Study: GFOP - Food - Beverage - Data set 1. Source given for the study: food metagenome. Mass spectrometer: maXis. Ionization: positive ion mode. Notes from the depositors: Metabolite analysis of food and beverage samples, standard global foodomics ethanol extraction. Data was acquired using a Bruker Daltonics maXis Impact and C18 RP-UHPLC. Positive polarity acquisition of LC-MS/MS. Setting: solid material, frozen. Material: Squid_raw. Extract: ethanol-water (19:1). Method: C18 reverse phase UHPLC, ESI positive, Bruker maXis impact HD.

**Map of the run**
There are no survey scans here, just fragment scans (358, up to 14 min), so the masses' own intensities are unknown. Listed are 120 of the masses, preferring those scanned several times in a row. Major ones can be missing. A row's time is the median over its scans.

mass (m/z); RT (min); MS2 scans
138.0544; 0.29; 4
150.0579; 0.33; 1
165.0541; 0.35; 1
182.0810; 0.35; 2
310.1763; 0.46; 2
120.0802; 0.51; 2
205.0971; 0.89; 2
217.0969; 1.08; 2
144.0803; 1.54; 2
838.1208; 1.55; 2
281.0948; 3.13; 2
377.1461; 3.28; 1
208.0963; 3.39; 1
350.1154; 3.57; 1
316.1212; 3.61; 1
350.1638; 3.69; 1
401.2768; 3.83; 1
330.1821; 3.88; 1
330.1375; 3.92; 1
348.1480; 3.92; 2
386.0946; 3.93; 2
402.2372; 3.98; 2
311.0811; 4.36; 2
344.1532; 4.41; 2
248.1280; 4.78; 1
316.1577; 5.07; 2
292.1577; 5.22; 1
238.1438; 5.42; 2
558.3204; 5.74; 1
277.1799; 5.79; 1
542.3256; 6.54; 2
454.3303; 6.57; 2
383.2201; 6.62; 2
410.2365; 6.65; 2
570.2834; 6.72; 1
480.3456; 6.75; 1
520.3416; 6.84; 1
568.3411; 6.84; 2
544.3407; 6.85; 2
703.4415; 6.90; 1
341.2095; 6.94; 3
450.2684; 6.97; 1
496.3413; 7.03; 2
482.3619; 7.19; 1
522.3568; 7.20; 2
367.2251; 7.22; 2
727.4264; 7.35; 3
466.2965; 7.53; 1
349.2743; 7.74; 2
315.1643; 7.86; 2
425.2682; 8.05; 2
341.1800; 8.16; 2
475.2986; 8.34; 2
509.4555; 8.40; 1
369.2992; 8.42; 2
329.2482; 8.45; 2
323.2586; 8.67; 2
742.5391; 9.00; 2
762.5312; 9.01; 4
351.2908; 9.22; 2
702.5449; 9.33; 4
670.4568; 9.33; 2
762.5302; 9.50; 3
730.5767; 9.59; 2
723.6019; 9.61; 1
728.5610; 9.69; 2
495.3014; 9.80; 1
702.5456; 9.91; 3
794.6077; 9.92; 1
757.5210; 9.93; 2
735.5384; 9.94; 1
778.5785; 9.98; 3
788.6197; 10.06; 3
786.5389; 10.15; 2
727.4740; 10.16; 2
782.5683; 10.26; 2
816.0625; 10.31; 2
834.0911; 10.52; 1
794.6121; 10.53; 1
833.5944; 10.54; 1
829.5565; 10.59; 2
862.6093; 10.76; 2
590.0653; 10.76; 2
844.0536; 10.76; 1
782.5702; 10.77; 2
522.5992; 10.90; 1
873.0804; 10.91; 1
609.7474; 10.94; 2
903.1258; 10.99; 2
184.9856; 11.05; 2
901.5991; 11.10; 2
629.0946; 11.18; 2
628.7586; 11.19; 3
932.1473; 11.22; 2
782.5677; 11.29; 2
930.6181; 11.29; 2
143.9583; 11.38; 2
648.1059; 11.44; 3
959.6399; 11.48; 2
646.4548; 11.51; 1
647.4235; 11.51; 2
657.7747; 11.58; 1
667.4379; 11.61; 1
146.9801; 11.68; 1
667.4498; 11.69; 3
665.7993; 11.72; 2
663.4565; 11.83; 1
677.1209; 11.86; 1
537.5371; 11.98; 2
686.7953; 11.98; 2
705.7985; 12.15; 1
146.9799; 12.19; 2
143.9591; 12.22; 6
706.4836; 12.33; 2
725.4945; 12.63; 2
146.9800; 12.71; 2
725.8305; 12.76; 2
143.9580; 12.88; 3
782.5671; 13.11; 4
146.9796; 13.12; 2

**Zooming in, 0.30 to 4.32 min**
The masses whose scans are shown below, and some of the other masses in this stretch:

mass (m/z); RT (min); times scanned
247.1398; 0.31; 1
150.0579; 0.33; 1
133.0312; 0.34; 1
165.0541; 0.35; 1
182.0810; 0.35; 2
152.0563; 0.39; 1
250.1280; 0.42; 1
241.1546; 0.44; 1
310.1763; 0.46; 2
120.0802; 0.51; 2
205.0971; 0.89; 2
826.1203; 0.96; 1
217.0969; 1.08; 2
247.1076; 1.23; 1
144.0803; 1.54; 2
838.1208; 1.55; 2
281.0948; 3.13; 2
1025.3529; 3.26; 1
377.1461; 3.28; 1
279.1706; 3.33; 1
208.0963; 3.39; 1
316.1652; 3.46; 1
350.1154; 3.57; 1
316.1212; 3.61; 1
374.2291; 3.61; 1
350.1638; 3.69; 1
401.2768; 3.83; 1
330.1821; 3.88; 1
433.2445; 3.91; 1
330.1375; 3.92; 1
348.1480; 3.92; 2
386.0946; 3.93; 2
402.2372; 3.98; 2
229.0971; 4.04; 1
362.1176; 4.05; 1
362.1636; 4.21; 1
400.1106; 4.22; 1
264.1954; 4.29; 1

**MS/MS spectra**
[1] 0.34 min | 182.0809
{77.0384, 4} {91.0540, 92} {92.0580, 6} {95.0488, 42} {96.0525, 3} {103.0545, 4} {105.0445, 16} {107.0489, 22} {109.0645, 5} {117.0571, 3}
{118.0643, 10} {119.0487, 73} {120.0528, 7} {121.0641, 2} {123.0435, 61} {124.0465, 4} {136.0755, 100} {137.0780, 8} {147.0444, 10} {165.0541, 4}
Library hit: Tyrosine; C9H11NO3; [M+H]+; NC(Cc1ccc(O)cc1)C(=O)O. Compound class: Organic acids and derivatives / Carboxylic acids and derivatives.
Peak assignments: 77.0384 C6H5+ phenyl; 91.0540 C7H7+ benzyl/tropylium; 95.0488 C6H7O+ (C3H5NO2 lost); 103.0545 C8H7+ (CH5NO3 lost); 107.0489 C7H7O+ hydroxybenzyl; 109.0645 C7H9O+ (C2H3NO2 lost); 118.0643 C8H8N+ (CH2O2 + H2O lost); 119.0487 C8H7O+ (CH5NO2 lost); 121.0641 C8H9O+ (CH3NO2 lost); 123.0435 C7H7O2+ (C2H5NO lost); 136.0755 C8H10NO+ tyrosine immonium; 147.0444 C9H7O2+ (H2O + NH3 lost); 165.0541 C9H9O3+ (NH3 lost)

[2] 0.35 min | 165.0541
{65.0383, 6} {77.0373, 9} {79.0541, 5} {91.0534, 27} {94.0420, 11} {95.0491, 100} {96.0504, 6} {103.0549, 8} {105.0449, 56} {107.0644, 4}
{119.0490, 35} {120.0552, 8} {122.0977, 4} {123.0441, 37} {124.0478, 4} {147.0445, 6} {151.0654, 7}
Appears at about the same time as scan 1, and together they fit one molecule, C9H11NO3, as [M+H]+ there and [M+H-NH3]+ here. The ion is then C9H9O3+.
Peak assignments: 65.0383 C5H5+; 79.0541 C6H7+ (C3H2O3 lost); 91.0534 C7H7+ (C2H2O3 lost); 94.0420 C6H6O+•; 95.0491 C6H7O+ (C3H2O2 lost); 103.0549 C8H7+ (CH2O3 lost); 119.0490 C8H7O+ (CH2O2 lost); 123.0441 C7H7O2+ (C2H2O lost); 147.0445 C9H7O2+ (H2O lost)

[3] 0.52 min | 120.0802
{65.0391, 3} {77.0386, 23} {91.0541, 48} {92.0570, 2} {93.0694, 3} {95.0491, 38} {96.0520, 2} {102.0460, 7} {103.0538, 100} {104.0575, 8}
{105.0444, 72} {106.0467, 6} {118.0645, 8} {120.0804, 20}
Ion formula C8H10N+; adduct and structure open. (p = 1.00).
Peak assignments: 77.0386 C6H5+ (C2H5N lost); 91.0541 C7H7+ (CH3N lost); 103.0538 C8H7+ (NH3 lost); 120.0804 C8H10N+ (precursor)

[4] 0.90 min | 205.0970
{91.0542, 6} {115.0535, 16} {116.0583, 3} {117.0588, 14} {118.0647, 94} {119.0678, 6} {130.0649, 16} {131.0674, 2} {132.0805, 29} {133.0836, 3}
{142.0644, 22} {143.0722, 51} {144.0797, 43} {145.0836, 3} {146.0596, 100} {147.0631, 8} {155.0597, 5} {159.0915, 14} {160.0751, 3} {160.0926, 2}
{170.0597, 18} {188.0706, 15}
[M+H]+ of Tryptophan (C11H12N2O2); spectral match. c12ccccc1c(CC(N)C(=O)O)c[nH]2. Belongs to Organoheterocyclic compounds / Indoles and derivatives.
Peak assignments: 91.0542 C7H7+; 115.0535 C9H7+ (C2H6N2O2 lost); 118.0647 C8H8N+ (C3H5NO2 lost); 130.0649 C9H8N+ indolylmethyl (quinolinium); 132.0805 C9H10N+ (C2H3NO2 lost); 142.0644 C10H8N+ (CH5NO2 lost); 143.0722 C10H9N+•; 144.0797 C10H10N+ (CH3NO2 lost); 146.0596 C9H8NO+ (C2H5NO lost); 159.0915 C10H11N2+ tryptophan immonium; 170.0597 C11H8NO+ (H2O + NH3 lost); 188.0706 C11H10NO2+ (NH3 lost)

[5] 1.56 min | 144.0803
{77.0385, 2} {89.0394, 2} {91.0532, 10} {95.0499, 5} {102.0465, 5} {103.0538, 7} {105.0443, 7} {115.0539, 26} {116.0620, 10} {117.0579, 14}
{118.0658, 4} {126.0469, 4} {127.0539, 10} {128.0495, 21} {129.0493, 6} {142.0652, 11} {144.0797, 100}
Ion formula C10H10N+; adduct and structure open. (p = 1.00). Likely class: Indoles and derivatives.
Peak assignments: 77.0385 C6H5+ (C4H5N lost); 89.0394 C7H5+ (C3H5N lost); 91.0532 C7H7+ (C3H3N lost); 102.0465 C8H6+•; 103.0538 C8H7+ (C2H3N lost); 115.0539 C9H7+ (CH3N lost); 116.0620 C9H8+•; 117.0579 C8H7N+•; 118.0658 C8H8N+ (C2H2 lost); 126.0469 C10H6+•; 127.0539 C10H7+ (NH3 lost); 128.0495 C9H6N+ (CH4 lost); 144.0797 C10H10N+ (precursor)

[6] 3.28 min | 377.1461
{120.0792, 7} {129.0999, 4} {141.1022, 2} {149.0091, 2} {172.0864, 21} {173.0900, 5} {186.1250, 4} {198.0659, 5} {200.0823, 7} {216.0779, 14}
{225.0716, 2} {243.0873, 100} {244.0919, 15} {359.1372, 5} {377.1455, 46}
C17H20N4O6, [M+H]+: Riboflavin or an isomer (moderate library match). Cc1cc2nc3c(O)nc(=O)nc-3n(CC(O)C(O)C(O)CO)c2cc1C. Compound class: Pteridines and derivatives.
Peak assignments: 172.0864 C10H10N3+; 198.0659 C11H8N3O+; 200.0823 C11H10N3O+; 377.1455 C17H21N4O6+ (precursor)

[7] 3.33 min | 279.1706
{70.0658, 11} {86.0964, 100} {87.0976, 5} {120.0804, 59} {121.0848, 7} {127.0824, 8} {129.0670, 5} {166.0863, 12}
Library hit: H-Leu-Phe-OH; C15H22N2O3; [M+H]+; CC(C)CC(N)C(=O)NC(Cc1ccccc1)C(=O)O. Stereochemistry is not determined. Compound class: Organic acids and derivatives > Carboxylic acids and derivatives.
Peak assignments: 70.0658 C4H8N+; 86.0964 C5H12N+; 120.0804 C8H10N+; 166.0863 C9H12NO2+

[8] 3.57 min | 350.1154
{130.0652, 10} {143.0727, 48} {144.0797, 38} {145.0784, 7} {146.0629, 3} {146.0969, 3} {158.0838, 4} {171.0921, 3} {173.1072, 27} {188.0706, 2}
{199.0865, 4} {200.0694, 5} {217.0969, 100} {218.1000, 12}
Low-mass fragments fit 144.0797 C10H10N+, 130.0652 C9H8N+.

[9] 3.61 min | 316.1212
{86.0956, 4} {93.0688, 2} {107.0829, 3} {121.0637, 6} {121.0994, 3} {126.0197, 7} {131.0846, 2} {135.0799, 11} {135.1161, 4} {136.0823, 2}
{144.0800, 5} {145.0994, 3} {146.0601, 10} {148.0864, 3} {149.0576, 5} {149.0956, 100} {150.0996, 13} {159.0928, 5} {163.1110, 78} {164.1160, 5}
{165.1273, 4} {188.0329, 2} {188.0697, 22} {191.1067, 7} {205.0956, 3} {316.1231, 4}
Likely formula C14H21NO5S ([M+H]+, ion C14H22NO5S+). (p = 0.80).
Peak assignments: 121.0637 C8H9O+; 135.0799 C9H11O+; 135.1161 C10H15+; 144.0800 C10H10N+; 146.0601 C9H8NO+; 149.0956 C10H13O+; 163.1110 C11H15O+; 188.0697 C11H10NO2+; 191.1067 C12H15O2+; 316.1231 C14H22NO5S+ (precursor)

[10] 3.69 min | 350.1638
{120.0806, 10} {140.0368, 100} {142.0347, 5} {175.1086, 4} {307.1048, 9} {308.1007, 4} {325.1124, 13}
Low-mass fragments fit 120.0806 C8H10N+. Candidate ion formulas, none certain: C15H28NO6S+, score 0.13.

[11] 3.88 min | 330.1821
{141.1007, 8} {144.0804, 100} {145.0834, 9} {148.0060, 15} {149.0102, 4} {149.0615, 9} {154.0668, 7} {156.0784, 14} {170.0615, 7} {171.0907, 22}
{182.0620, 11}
Likely formula C18H23N3O3 ([M+H]+, ion C18H24N3O3+). (p = 0.97). Likely class: Carboxylic acids and derivatives.
Peak assignments: 144.0804 C10H10N+; 171.0907 C11H11N2+
Structure candidates for C18H23N3O3 [M+H]+, most likely first: CC(C)CC(NC(=O)C1Cc2c([nH]c3ccccc23)CN1)C(=O)O (in silico) 10%; CCC(C)C(NC(=O)C1Cc2c([nH]c3ccccc23)CN1)C(=O)O (in silico) 3%; not listed 87%

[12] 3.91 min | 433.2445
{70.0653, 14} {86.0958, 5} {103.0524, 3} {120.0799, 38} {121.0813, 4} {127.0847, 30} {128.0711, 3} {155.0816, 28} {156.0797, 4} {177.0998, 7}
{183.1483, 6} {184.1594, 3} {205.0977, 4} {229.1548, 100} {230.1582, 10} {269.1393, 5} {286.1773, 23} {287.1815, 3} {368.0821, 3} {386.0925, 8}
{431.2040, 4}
Likely formula C22H32N4O5 ([M+H]+, ion C22H33N4O5+). (p = 0.93). Likely class: Polypeptides.
Peak assignments: 70.0653 C4H8N+; 86.0958 C5H12N+; 120.0799 C8H10N+; 155.0816 C7H11N2O2+; 156.0797 C11H10N+; 183.1483 C10H19N2O+; 229.1548 C11H21N2O3+
Structure candidates for C22H32N4O5 [M+H]+, most likely first: CCC(C)C(NC(=O)C1CCCN1C(=O)C(Cc1ccccc1)NC(=O)CN)C(=O)O (in silico) 7%; CC(C)CC(NC(=O)C1CCCN1C(=O)C(Cc1ccccc1)NC(=O)CN)C(=O)O (in silico) 3%; not listed 90%

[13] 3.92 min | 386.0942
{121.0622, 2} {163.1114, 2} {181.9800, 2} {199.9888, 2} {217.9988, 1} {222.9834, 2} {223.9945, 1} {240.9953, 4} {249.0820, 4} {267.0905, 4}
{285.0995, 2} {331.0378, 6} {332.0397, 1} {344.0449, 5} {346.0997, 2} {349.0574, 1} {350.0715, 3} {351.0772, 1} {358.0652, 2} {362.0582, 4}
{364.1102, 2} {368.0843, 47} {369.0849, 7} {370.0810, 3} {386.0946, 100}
Losses from the precursor: C3H6 to 344.0449. Candidate ion formulas, none certain: C16H21ClN3O4S+, score 0.24.

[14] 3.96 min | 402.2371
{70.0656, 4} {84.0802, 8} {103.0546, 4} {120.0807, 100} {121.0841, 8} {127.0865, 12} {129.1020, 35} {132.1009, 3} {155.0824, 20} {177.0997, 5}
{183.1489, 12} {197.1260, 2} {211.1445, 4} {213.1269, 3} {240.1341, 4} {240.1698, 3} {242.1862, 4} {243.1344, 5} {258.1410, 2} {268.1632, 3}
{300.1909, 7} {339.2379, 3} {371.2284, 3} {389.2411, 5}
Low-mass fragments fit 120.0807 C8H10N+, 84.0802 C5H10N+. Possible markers: 120.0807 (phenylalanine immonium).

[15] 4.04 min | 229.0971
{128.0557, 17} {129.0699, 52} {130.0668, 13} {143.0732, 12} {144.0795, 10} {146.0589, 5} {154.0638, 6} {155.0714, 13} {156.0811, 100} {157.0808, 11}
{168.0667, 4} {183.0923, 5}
Ion formula C13H13N2O2+; adduct and structure open. (p = 0.94).
Peak assignments: 129.0699 C10H9+; 143.0732 C10H9N+•; 144.0795 C10H10N+ (C3H3NO2 lost); 146.0589 C9H8NO+ (C4H5NO lost); 154.0638 C11H8N+ (C2H5NO2 lost); 156.0811 C11H10N+ (C2H3NO2 lost); 183.0923 C12H11N2+ (CH2O2 lost)

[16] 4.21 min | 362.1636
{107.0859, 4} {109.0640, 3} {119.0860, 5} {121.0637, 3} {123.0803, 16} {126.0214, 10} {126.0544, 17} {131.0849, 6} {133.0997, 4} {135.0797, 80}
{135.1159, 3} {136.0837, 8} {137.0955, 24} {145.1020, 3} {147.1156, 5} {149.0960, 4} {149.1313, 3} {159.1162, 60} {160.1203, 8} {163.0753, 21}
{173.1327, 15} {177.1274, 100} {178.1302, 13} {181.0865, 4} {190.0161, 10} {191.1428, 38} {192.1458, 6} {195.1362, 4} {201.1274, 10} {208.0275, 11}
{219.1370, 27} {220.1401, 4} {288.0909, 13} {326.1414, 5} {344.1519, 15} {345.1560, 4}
Best ion formula, uncertain: C16H28NO6S+. (p = 0.67).
Peak assignments: 107.0859 C8H11+; 119.0860 C9H11+; 123.0803 C8H11O+; 126.0214 C2H8NO3S+; 126.0544 C6H8NO2+; 131.0849 C10H11+; 135.0797 C9H11O+; 137.0955 C9H13O+; 147.1156 C11H15+; 149.0960 C10H13O+; 159.1162 C12H15+; 163.0753 C10H11O2+; 173.1327 C13H17+; 177.1274 C12H17O+; 190.0161 C6H8NO4S+; 191.1428 C13H19O+; 201.1274 C14H17O+; 208.0275 C6H10NO5S+; 219.1370 C14H19O2+; 288.0909 C12H18NO5S+ (C4H10O lost); 326.1414 C16H24NO4S+ (2 H2O lost); 344.1519 C16H26NO5S+ (H2O lost)

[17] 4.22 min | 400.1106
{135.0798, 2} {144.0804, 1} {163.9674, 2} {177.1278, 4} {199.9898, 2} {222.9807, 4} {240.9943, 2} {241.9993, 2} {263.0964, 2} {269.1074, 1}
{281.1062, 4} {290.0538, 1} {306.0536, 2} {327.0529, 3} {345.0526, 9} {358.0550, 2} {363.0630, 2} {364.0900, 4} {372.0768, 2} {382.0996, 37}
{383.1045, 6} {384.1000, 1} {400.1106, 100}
Losses from the precursor: H2O to 382.0996, 2 H2O to 364.0900.

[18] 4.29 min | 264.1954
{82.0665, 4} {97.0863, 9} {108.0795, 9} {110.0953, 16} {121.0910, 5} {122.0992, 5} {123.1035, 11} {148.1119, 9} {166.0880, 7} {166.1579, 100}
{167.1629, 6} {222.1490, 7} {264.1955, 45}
Likely formula C16H25NO2 ([M+H]+, ion C16H26NO2+). (p = 0.71).
Peak assignments: 110.0953 C7H12N+; 148.1119 C10H14N+; 166.1579 C11H20N+ (C5H6O2 lost); 222.1490 C13H20NO2+ (C3H6 lost); 264.1955 C16H26NO2+ (precursor)

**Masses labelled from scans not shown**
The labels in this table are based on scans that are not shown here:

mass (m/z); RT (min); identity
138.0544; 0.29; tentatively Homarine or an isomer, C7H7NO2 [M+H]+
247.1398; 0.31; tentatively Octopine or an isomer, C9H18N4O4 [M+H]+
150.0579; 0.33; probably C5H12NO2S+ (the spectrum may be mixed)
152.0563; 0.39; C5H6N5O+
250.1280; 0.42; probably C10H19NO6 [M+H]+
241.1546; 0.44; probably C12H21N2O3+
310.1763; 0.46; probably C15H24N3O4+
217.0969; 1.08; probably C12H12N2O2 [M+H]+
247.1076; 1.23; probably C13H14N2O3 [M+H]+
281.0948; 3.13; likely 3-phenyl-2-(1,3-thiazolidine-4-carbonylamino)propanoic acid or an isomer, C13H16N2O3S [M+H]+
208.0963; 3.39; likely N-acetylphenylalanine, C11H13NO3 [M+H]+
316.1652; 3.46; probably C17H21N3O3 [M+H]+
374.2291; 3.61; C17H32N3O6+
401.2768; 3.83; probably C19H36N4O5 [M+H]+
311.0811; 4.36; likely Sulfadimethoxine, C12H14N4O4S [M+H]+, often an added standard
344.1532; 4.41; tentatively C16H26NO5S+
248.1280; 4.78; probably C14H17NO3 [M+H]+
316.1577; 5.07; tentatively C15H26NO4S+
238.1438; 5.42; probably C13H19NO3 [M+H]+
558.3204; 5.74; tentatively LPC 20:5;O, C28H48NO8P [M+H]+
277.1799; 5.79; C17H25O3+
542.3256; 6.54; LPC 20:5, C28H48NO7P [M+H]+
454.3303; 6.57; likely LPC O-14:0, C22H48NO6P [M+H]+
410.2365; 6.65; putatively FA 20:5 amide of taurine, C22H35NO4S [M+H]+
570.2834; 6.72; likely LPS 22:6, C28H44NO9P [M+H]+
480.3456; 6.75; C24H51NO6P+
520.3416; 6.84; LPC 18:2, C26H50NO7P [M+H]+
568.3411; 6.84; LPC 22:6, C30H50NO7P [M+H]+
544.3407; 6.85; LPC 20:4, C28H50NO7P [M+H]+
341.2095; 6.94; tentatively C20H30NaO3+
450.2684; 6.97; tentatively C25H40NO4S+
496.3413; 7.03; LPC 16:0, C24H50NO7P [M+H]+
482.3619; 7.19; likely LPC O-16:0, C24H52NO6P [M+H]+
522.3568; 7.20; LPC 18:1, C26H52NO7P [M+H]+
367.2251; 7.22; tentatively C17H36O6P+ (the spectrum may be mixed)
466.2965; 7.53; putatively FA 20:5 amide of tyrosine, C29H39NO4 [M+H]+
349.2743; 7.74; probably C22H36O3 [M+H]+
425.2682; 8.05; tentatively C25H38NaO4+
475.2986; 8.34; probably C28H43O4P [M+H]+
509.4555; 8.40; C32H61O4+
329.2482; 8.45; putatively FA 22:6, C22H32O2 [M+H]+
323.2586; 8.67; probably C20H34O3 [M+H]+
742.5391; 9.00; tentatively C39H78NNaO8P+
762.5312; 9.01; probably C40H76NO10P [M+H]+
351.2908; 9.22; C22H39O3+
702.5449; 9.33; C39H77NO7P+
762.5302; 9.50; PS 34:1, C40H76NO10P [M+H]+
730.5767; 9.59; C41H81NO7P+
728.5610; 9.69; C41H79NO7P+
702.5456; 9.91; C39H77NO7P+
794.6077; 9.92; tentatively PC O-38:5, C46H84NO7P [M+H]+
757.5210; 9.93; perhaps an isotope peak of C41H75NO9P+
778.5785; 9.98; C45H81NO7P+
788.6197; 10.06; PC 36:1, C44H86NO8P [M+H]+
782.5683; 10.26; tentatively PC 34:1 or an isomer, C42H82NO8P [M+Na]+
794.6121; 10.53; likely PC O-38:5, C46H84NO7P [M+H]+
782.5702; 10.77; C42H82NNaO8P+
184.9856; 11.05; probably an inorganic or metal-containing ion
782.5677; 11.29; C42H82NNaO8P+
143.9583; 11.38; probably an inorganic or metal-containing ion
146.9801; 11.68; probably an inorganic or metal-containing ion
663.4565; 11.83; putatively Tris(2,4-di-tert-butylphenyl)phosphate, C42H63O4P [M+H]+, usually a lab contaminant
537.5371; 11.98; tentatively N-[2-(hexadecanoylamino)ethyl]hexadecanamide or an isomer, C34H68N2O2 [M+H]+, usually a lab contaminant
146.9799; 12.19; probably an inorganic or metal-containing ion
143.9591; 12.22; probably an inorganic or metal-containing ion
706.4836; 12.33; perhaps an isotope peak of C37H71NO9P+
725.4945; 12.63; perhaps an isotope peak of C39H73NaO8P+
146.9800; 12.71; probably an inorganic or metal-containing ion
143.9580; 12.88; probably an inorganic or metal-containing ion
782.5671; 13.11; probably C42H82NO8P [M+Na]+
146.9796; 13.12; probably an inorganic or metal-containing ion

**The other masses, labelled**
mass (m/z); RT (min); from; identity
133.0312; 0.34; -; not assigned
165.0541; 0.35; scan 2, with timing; probably [M+H-NH3]+ of the molecule that gives 182.0810 (putatively Tyrosine)
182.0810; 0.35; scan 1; putatively Tyrosine, C9H11NO3 [M+H]+
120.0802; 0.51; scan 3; C8H10N+
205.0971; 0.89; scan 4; putatively Tryptophan, C11H12N2O2 [M+H]+
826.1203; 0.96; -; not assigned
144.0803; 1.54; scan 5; C10H10N+
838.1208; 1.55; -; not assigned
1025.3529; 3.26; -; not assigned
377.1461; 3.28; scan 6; tentatively Riboflavin or an isomer, C17H20N4O6 [M+H]+
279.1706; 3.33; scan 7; putatively H-Leu-Phe-OH or an isomer, C15H22N2O3 [M+H]+
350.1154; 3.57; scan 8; not assigned
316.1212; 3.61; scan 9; probably C14H21NO5S [M+H]+
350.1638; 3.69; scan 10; not assigned
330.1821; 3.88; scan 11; probably C18H23N3O3 [M+H]+
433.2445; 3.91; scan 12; probably C22H32N4O5 [M+H]+
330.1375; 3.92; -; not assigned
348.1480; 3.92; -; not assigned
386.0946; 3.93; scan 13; not assigned
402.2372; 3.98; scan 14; not assigned
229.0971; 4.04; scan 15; C13H13N2O2+
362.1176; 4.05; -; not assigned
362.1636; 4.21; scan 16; tentatively C16H28NO6S+
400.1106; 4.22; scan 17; not assigned
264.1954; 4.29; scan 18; probably C16H25NO2 [M+H]+
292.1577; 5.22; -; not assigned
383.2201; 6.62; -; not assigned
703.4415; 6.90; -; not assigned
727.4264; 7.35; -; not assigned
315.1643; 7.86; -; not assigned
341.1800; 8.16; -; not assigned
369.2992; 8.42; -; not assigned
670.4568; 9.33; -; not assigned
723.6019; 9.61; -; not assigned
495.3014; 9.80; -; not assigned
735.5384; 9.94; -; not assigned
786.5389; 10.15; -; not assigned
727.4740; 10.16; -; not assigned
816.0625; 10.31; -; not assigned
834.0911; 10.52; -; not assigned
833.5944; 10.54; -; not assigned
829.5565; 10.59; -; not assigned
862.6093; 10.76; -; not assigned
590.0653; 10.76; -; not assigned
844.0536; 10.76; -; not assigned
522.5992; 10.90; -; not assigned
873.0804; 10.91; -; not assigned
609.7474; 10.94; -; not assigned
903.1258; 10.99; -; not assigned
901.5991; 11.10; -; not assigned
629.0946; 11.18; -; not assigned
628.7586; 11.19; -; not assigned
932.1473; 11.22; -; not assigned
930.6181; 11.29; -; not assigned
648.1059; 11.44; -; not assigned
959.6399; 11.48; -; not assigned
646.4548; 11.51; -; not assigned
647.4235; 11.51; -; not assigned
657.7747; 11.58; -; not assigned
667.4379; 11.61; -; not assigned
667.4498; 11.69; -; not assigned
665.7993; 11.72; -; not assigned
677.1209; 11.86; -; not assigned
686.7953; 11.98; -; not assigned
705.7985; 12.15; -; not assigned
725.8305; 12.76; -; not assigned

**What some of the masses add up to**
- At 0.35 min, 2 masses probably come from one molecule, putatively Tyrosine (C9H11NO3): 182.0810 [M+H]+ and 165.0541 [M+H-NH3]+.